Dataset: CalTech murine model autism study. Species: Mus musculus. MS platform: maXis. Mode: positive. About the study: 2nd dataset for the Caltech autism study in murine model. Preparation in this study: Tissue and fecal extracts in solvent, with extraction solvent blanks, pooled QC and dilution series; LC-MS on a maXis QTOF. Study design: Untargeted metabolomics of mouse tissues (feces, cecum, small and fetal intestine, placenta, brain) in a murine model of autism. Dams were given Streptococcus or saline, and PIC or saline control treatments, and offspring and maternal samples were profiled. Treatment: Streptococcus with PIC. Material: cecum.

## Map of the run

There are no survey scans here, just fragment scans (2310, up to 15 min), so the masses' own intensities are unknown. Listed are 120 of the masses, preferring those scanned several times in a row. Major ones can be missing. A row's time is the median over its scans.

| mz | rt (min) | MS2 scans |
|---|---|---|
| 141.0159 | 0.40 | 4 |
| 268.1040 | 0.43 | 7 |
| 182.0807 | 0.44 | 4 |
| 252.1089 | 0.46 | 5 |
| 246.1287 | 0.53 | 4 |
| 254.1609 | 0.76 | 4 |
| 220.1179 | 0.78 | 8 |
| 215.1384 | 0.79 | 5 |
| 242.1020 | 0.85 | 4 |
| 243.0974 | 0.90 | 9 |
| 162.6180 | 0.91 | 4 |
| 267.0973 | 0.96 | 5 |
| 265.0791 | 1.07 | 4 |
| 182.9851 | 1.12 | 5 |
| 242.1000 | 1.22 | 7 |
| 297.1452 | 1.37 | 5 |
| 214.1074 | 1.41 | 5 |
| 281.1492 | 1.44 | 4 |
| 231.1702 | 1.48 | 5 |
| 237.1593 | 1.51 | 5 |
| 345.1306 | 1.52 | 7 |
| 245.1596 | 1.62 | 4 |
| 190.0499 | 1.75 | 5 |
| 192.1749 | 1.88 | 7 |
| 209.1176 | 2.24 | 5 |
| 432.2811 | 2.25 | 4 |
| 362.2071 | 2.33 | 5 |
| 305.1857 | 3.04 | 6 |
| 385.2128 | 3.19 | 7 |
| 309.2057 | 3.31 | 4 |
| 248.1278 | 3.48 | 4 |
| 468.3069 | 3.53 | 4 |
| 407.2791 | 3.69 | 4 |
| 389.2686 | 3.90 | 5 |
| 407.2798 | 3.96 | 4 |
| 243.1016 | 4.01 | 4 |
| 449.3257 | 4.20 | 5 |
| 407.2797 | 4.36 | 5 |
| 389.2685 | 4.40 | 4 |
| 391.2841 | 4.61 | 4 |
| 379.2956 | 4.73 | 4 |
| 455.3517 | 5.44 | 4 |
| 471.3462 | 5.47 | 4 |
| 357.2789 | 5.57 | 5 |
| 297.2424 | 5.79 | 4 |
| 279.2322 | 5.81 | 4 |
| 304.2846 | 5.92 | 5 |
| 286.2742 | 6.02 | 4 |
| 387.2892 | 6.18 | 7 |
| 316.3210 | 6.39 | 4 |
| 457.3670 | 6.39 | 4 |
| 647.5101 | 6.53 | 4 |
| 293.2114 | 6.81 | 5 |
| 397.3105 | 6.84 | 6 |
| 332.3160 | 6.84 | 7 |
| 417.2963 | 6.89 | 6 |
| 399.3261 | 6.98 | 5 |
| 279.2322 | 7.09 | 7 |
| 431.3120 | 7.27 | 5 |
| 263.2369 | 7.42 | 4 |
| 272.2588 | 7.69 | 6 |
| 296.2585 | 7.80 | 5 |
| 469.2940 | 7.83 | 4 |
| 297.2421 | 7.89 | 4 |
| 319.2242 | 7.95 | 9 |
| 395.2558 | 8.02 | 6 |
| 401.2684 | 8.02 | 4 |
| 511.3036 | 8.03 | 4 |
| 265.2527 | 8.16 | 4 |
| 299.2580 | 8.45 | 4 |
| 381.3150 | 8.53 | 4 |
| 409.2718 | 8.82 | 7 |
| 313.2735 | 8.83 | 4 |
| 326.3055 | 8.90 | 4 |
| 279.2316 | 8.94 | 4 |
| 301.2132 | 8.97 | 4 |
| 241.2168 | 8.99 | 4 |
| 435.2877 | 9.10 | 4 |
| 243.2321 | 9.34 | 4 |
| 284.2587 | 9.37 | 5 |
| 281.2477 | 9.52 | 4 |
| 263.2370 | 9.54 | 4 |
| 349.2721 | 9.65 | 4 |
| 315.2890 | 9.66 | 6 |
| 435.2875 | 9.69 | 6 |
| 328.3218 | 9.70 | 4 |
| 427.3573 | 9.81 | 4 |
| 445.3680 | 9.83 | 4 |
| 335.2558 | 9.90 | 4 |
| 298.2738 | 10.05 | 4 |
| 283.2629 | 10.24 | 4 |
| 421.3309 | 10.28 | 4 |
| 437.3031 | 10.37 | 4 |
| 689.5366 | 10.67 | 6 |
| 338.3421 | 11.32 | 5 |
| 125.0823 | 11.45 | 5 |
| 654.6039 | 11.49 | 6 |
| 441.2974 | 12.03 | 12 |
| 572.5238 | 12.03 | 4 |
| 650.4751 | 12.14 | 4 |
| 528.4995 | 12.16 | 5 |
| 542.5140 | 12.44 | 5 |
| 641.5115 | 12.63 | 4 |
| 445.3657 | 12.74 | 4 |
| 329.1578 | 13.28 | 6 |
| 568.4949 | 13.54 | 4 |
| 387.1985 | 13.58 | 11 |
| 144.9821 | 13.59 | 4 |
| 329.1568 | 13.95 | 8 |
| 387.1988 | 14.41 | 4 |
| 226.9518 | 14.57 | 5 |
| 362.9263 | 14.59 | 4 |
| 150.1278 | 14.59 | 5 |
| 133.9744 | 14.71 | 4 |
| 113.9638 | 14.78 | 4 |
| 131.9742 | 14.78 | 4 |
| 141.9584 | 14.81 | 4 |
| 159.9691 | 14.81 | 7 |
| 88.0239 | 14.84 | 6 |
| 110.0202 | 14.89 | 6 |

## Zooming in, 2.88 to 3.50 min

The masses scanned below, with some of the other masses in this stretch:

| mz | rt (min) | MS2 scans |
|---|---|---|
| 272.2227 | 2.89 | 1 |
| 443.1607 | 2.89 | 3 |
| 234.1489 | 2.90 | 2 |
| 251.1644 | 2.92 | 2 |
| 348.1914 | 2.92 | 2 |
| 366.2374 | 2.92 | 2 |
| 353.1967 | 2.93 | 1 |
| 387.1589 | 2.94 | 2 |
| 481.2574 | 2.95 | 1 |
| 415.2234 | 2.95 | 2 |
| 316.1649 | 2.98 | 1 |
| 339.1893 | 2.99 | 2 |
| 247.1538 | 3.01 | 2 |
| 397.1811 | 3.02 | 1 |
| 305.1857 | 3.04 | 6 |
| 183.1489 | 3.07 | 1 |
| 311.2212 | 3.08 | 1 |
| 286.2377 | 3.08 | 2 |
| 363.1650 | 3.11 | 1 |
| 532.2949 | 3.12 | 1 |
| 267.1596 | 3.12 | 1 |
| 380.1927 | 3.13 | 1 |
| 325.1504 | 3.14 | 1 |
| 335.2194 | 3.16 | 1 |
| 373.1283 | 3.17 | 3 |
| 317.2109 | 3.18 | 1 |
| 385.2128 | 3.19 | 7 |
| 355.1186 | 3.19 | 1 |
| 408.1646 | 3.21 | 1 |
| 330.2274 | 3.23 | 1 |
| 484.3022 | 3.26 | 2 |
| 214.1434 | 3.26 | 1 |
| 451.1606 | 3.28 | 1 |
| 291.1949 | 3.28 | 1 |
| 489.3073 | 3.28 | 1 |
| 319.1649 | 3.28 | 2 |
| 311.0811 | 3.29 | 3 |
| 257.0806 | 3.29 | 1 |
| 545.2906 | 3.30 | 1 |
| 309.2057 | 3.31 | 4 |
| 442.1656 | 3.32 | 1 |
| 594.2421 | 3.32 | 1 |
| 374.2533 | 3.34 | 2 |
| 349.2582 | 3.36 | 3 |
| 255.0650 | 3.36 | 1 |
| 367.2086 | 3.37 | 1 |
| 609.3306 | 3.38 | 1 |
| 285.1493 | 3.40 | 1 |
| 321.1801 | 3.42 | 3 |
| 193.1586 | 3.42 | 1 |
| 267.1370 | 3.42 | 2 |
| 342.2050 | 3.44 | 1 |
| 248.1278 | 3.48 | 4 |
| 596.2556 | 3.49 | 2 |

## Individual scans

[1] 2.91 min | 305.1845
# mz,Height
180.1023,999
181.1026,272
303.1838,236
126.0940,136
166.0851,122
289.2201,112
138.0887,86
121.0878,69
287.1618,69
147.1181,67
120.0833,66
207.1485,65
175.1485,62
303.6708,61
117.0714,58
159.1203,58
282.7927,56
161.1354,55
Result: Ion C17H25N2O3+, likely [M+H]+ of C17H24N2O3; structure open. A better scan would help confirm this. (p = 0.72).
Peaks: 207.1485 = C12H19N2O+ (C5H6O2 lost); 181.1026 = C14H13+; 180.1023 = C10H14NO2+; 175.1485 = C13H19+; 166.0851 = C9H12NO2+; 147.1181 = C11H15+

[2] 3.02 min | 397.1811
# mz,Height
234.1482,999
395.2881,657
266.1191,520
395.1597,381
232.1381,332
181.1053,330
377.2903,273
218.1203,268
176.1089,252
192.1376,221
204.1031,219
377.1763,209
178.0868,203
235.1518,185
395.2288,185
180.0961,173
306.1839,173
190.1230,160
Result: Best ion formula, uncertain: C19H29N2O5S+. A better scan would help confirm this. (p = 0.61).
Peaks: 234.1482 = C14H20NO2+; 232.1381 = C11H22NO2S+; 218.1203 = C10H20NO2S+; 204.1031 = C12H14NO2+; 192.1376 = C12H18NO+; 190.1230 = C12H16NO+; 181.1053 = C11H17S+; 178.0868 = C10H12NO2+

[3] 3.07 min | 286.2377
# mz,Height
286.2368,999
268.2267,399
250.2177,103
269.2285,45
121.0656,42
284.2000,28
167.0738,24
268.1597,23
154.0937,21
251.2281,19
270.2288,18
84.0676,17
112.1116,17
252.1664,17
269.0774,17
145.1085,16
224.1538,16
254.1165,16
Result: Ion C16H32NO3+, likely [M+H]+ of C16H31NO3; structure open. (p = 0.83).
Peaks: 286.2368 = C16H32NO3+ precursor; 268.2267 = C16H30NO2+ (H2O lost); 250.2177 = C16H28NO+ (2 H2O lost); 121.0656 = C8H9O+; 112.1116 = C7H14N+

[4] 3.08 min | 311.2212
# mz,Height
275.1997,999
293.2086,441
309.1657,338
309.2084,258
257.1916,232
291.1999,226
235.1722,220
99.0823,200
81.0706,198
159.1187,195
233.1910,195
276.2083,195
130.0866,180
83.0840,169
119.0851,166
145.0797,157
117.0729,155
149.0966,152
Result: Ion formula C18H31O4+; adduct and structure open. Some main peaks are unassigned, so the spectrum may be mixed.

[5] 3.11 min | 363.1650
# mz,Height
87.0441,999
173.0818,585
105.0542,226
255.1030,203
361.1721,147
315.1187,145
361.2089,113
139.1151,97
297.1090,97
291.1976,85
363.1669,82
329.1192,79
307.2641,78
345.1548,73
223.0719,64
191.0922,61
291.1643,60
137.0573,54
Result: [M+H]+ of C16H26O9; best candidate, uncertain: CC(O)CC(=O)OC(C)CC(=O)OC(C)CC(=O)OC(C)CC(=O)O. (p = 0.68).
Chance of each structure for C16H26O9 [M+H]+: 68% CC(O)CC(=O)OC(C)CC(=O)OC(C)CC(=O)OC(C)CC(=O)O; 32% something else
Peaks: 363.1669 = C16H27O9+ precursor; 345.1548 = C16H25O8+ (H2O lost); 191.0922 = C8H15O5+; 173.0818 = C8H13O4+; 105.0542 = C4H9O3+; 87.0441 = C4H7O2+

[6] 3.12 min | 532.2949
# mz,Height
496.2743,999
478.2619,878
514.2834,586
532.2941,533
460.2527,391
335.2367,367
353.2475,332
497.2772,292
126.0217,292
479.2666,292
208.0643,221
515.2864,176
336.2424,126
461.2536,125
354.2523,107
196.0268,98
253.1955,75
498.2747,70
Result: Ion C26H46NO8S+, likely [M+H]+ of C26H45NO8S; structure open. (p = 0.95). Likely class: Steroids and steroid derivatives.
Peaks: 532.2941 = C26H46NO8S+ precursor; 514.2834 = C26H44NO7S+ (H2O lost); 496.2743 = C26H42NO6S+ (2 H2O lost); 478.2619 = C26H40NO5S+ (3 H2O lost); 460.2527 = C26H38NO4S+; 353.2475 = C24H33O2+; 335.2367 = C24H31O+; 253.1955 = C19H25+; 208.0643 = C7H14NO4S+; 196.0268 = C5H10NO5S+; 126.0217 = C2H8NO3S+

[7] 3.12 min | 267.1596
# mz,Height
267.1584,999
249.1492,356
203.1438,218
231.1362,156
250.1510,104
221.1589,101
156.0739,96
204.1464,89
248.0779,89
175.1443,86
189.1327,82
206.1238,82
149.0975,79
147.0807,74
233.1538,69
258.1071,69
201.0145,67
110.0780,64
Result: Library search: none. Ranked ion formulas (unconfirmed): C15H23O4+ 0.83. Under C15H23O4+: fragments: 249.1492 C15H21O3+, 231.1362 C15H19O2+, 203.1438 C14H19O+, 149.0975 C10H13O+, 147.0807 C10H11O+. Losses from the precursor: H2O to 249.1492, CH2O2 + H2O to 203.1438.

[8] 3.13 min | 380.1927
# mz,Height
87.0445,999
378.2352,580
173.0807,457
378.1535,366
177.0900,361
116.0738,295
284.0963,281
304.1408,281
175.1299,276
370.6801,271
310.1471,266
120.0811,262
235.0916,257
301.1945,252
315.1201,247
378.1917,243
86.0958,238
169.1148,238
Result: Comes out with scan 5, and together they fit one molecule, C16H26O9, as [M+H]+ there and [M+NH4]+ here. From this scan alone: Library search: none. No formula scored well. By mass alone: 120.0811 C8H10N+, 87.0445 C4H7O2+, 86.0958 C5H12N+. Commonly read as 120.0811 (phenylalanine immonium), 86.0958 (leucine or isoleucine immonium), though other structures fit.

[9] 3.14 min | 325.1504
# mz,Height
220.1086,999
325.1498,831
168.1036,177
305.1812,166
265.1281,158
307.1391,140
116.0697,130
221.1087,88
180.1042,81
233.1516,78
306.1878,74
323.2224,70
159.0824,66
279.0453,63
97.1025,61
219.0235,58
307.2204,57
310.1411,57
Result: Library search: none. No formula scored well. Losses from the precursor: H2O to 307.1391, C2H4O2 to 265.1281. By mass alone: 116.0697 C5H10NO2+, 97.1025 C7H13+.

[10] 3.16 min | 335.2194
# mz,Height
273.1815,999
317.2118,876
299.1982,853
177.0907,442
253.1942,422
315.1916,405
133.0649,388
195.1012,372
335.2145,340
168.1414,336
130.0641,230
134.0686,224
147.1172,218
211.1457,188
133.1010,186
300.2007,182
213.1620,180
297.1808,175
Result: Ion formula C20H31O4+; adduct and structure open. A better scan would help confirm this.

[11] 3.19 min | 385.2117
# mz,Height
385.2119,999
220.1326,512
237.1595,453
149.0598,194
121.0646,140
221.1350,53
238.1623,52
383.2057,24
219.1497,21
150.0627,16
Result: Ion formula C22H29N2O4+; adduct and structure open. (p = 0.99).
Peaks: 385.2119 = C22H29N2O4+ precursor; 237.1595 = C13H21N2O2+; 220.1326 = C13H18NO2+; 219.1497 = C13H19N2O+; 149.0598 = C9H9O2+; 121.0646 = C8H9O+

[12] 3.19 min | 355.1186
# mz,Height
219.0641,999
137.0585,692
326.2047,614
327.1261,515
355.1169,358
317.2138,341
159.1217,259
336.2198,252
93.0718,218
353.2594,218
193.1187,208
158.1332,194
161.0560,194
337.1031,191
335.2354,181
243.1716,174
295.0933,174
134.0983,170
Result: Best ion formula, uncertain: C20H19O6+. Some main peaks are unassigned, so the spectrum may be mixed.

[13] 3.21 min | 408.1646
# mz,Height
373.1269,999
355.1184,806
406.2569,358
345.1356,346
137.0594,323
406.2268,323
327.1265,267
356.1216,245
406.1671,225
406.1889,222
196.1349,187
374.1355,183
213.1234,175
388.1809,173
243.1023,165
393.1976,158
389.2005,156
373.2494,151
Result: Best ion formula, uncertain: C20H26NO8+.

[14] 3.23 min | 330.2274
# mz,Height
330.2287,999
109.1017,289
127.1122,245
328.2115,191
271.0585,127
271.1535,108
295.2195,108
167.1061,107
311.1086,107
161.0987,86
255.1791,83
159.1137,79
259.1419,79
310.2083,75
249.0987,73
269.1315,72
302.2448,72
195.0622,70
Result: Best ion formula, uncertain: C17H32NO5+.

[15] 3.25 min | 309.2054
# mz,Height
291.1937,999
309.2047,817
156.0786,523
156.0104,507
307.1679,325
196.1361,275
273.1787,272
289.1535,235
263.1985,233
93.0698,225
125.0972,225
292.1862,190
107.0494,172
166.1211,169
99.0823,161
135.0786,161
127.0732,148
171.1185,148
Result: Best ion formula, uncertain: C18H29O4+. Some main peaks are unassigned, so the spectrum may be mixed.

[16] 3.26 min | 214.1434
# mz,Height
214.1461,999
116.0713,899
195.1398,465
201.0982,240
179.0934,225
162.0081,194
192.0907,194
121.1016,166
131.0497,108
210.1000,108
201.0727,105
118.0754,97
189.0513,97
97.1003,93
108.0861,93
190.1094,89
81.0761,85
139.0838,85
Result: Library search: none. No formula scored well. By mass alone: 121.1016 C9H13+, 116.0713 C5H10NO2+, 97.1003 C7H13+.

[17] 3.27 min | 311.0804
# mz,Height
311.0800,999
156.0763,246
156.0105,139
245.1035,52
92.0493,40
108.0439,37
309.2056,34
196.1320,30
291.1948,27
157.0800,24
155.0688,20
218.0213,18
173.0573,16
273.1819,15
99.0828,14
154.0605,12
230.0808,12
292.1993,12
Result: [M+H]+ of C12H14N4O4S, probably Sulfadimethoxine, COc1cc(NS(=O)(=O)c2ccc(N)cc2)nc(OC)n1. (p = 0.76). Likely class: Benzene and substituted derivatives.
Chance of each structure for C12H14N4O4S [M+H]+: 76% Sulfadimethoxine, COc1cc(NS(=O)(=O)c2ccc(N)cc2)nc(OC)n1; 9% sulphamoprine, COc1cc(OC)nc(NS(=O)(=O)c2ccc(N)cc2)n1; 5% Sulfadoxine, COc1ncnc(NS(=O)(=O)c2ccc(N)cc2)c1OC; 10% something else
Peaks: 311.0800 = C12H15N4O4S+ precursor; 245.1035 = C12H13N4O2+ (H2O2S lost); 156.0763 = C6H10N3O2+ (piece *Nc1cc(OC)nc(OC)n1); 156.0105 = C6H6NO2S+ (piece *S(=O)(=O)c1ccc(N)cc1); 154.0605 = C6H8N3O2+ (piece *Nc1cc(OC)nc(OC)n1); 108.0439 = C6H6NO+; 92.0493 = C6H6N+ (piece *c1ccc(N)cc1)

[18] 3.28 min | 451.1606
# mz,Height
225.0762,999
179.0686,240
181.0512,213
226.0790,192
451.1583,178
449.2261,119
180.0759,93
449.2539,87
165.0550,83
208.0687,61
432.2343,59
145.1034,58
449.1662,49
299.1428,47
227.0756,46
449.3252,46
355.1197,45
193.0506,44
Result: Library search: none. Ranked ion formulas (unconfirmed): C23H23N4O6+ 0.16.

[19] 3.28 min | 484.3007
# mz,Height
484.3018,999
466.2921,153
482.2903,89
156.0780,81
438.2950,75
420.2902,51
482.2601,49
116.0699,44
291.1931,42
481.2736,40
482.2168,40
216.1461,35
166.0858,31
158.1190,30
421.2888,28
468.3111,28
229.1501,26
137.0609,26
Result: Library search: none. Ranked ion formulas (unconfirmed): C24H42N3O7+ 0.61. If right, neutral C24H41N3O7, [M+H]+. Under C24H42N3O7+: fragments: 466.2921 C24H40N3O6+, 438.2950 C23H40N3O5+, 291.1931 C13H27N2O5+, 166.0858 C9H12NO2+, 137.0609 C8H9O2+, 116.0699 C5H10NO2+. Losses from the precursor: H2O to 466.2921, CH2O2 to 438.2950.

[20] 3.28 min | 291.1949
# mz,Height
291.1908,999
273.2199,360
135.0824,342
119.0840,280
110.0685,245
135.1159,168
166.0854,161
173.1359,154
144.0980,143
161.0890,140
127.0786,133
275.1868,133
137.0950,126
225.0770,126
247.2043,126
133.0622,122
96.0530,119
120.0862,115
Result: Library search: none. No formula scored well. Losses from the precursor: CO2 to 247.2043.

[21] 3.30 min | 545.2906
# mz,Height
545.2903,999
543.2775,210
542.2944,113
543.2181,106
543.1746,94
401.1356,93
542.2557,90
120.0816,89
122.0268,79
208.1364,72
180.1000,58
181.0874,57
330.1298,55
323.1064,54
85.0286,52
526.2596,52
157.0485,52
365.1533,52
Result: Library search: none. No formula scored well. By mass alone: 120.0816 C8H10N+, 85.0286 C4H5O2+. Commonly read as 120.0816 (phenylalanine immonium), though other structures fit.

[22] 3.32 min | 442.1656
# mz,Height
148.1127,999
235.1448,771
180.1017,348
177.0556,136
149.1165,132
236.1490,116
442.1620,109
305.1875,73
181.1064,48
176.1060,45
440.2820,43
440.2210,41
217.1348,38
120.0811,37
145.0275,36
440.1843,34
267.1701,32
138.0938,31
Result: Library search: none. Ranked ion formulas (unconfirmed): C15H28N3O12+ 0.13. By mass alone: 148.1127 C10H14N+.

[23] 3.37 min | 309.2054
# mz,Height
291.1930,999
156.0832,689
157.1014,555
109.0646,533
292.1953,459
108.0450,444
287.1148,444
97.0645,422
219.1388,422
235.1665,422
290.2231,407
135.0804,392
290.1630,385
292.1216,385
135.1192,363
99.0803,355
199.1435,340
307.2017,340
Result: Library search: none. No formula scored well.

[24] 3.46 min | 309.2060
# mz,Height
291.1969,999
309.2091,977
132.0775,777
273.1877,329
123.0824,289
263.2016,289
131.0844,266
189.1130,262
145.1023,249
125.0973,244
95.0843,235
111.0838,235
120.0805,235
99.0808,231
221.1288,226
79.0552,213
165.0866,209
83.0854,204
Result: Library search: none. No formula scored well. Losses from the precursor: H2O to 291.1969, CH2O2 to 263.2016. By mass alone: 145.1023 C11H13+, 125.0973 C8H13O+, 120.0805 C8H10N+, 83.0854 C6H11+, 79.0552 C6H7+. Commonly read as 120.0805 (phenylalanine immonium), though other structures fit.

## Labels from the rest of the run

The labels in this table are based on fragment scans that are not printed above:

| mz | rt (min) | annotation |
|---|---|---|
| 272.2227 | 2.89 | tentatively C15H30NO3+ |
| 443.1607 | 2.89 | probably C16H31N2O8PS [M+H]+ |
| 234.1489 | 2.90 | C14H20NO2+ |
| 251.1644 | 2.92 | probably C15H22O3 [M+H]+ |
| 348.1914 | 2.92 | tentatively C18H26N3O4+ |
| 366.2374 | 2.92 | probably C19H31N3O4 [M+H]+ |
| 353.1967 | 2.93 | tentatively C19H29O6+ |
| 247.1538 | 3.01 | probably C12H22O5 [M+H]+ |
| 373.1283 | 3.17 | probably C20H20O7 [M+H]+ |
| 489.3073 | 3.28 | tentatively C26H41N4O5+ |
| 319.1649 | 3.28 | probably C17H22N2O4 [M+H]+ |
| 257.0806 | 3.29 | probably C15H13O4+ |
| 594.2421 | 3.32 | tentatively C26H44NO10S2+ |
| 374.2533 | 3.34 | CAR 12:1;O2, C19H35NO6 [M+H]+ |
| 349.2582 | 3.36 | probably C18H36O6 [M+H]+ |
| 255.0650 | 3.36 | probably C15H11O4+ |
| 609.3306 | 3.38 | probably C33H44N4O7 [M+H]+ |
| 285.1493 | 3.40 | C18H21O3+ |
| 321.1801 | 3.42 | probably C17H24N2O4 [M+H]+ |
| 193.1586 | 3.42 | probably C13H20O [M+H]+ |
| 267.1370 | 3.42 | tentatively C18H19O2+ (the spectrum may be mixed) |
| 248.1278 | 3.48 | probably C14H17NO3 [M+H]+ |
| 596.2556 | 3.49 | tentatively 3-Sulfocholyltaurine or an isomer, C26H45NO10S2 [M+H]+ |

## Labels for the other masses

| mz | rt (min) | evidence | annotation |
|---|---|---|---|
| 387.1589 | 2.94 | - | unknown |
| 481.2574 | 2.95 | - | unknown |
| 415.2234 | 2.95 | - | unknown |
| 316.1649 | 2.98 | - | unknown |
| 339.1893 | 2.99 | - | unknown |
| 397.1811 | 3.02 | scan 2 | tentatively C19H29N2O5S+ |
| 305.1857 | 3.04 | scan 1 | probably C17H24N2O3 [M+H]+ |
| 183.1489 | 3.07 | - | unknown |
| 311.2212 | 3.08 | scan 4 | probably C18H31O4+ (the spectrum may be mixed) |
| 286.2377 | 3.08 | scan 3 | probably C16H31NO3 [M+H]+ |
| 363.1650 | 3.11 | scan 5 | tentatively CC(O)CC(=O)OC(C)CC(=O)OC(C)CC(=O)OC(C)CC(=O)O, C16H26O9 [M+H]+ |
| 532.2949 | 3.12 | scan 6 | probably C26H45NO8S [M+H]+ |
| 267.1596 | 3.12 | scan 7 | unknown |
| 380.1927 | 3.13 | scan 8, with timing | probably [M+NH4]+ of the molecule that gives 363.1650 (C16H26O9) |
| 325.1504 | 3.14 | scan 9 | unknown |
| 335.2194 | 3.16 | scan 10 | probably C20H31O4+ |
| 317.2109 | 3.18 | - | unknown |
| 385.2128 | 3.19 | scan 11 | C22H29N2O4+ |
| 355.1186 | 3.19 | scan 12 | tentatively C20H19O6+ (the spectrum may be mixed) |
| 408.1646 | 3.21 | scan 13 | tentatively C20H26NO8+ |
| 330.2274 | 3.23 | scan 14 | tentatively C17H32NO5+ |
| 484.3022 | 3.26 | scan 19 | unknown |
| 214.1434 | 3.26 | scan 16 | unknown |
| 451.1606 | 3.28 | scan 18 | unknown |
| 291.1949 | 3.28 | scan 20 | unknown |
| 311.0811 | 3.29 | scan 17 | likely Sulfadimethoxine, C12H14N4O4S [M+H]+, often an added standard |
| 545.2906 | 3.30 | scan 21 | unknown |
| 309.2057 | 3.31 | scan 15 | tentatively C18H29O4+ (the spectrum may be mixed) |
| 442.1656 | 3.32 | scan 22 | unknown |
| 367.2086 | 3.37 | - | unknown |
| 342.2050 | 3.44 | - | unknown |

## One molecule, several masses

- At 3.11 min, 2 masses probably come from one molecule, tentatively CC(O)CC(=O)OC(C)CC(=O)OC(C)CC(=O)OC(C)CC(=O)O (C16H26O9): 363.1650 [M+H]+ and 380.1927 [M+NH4]+.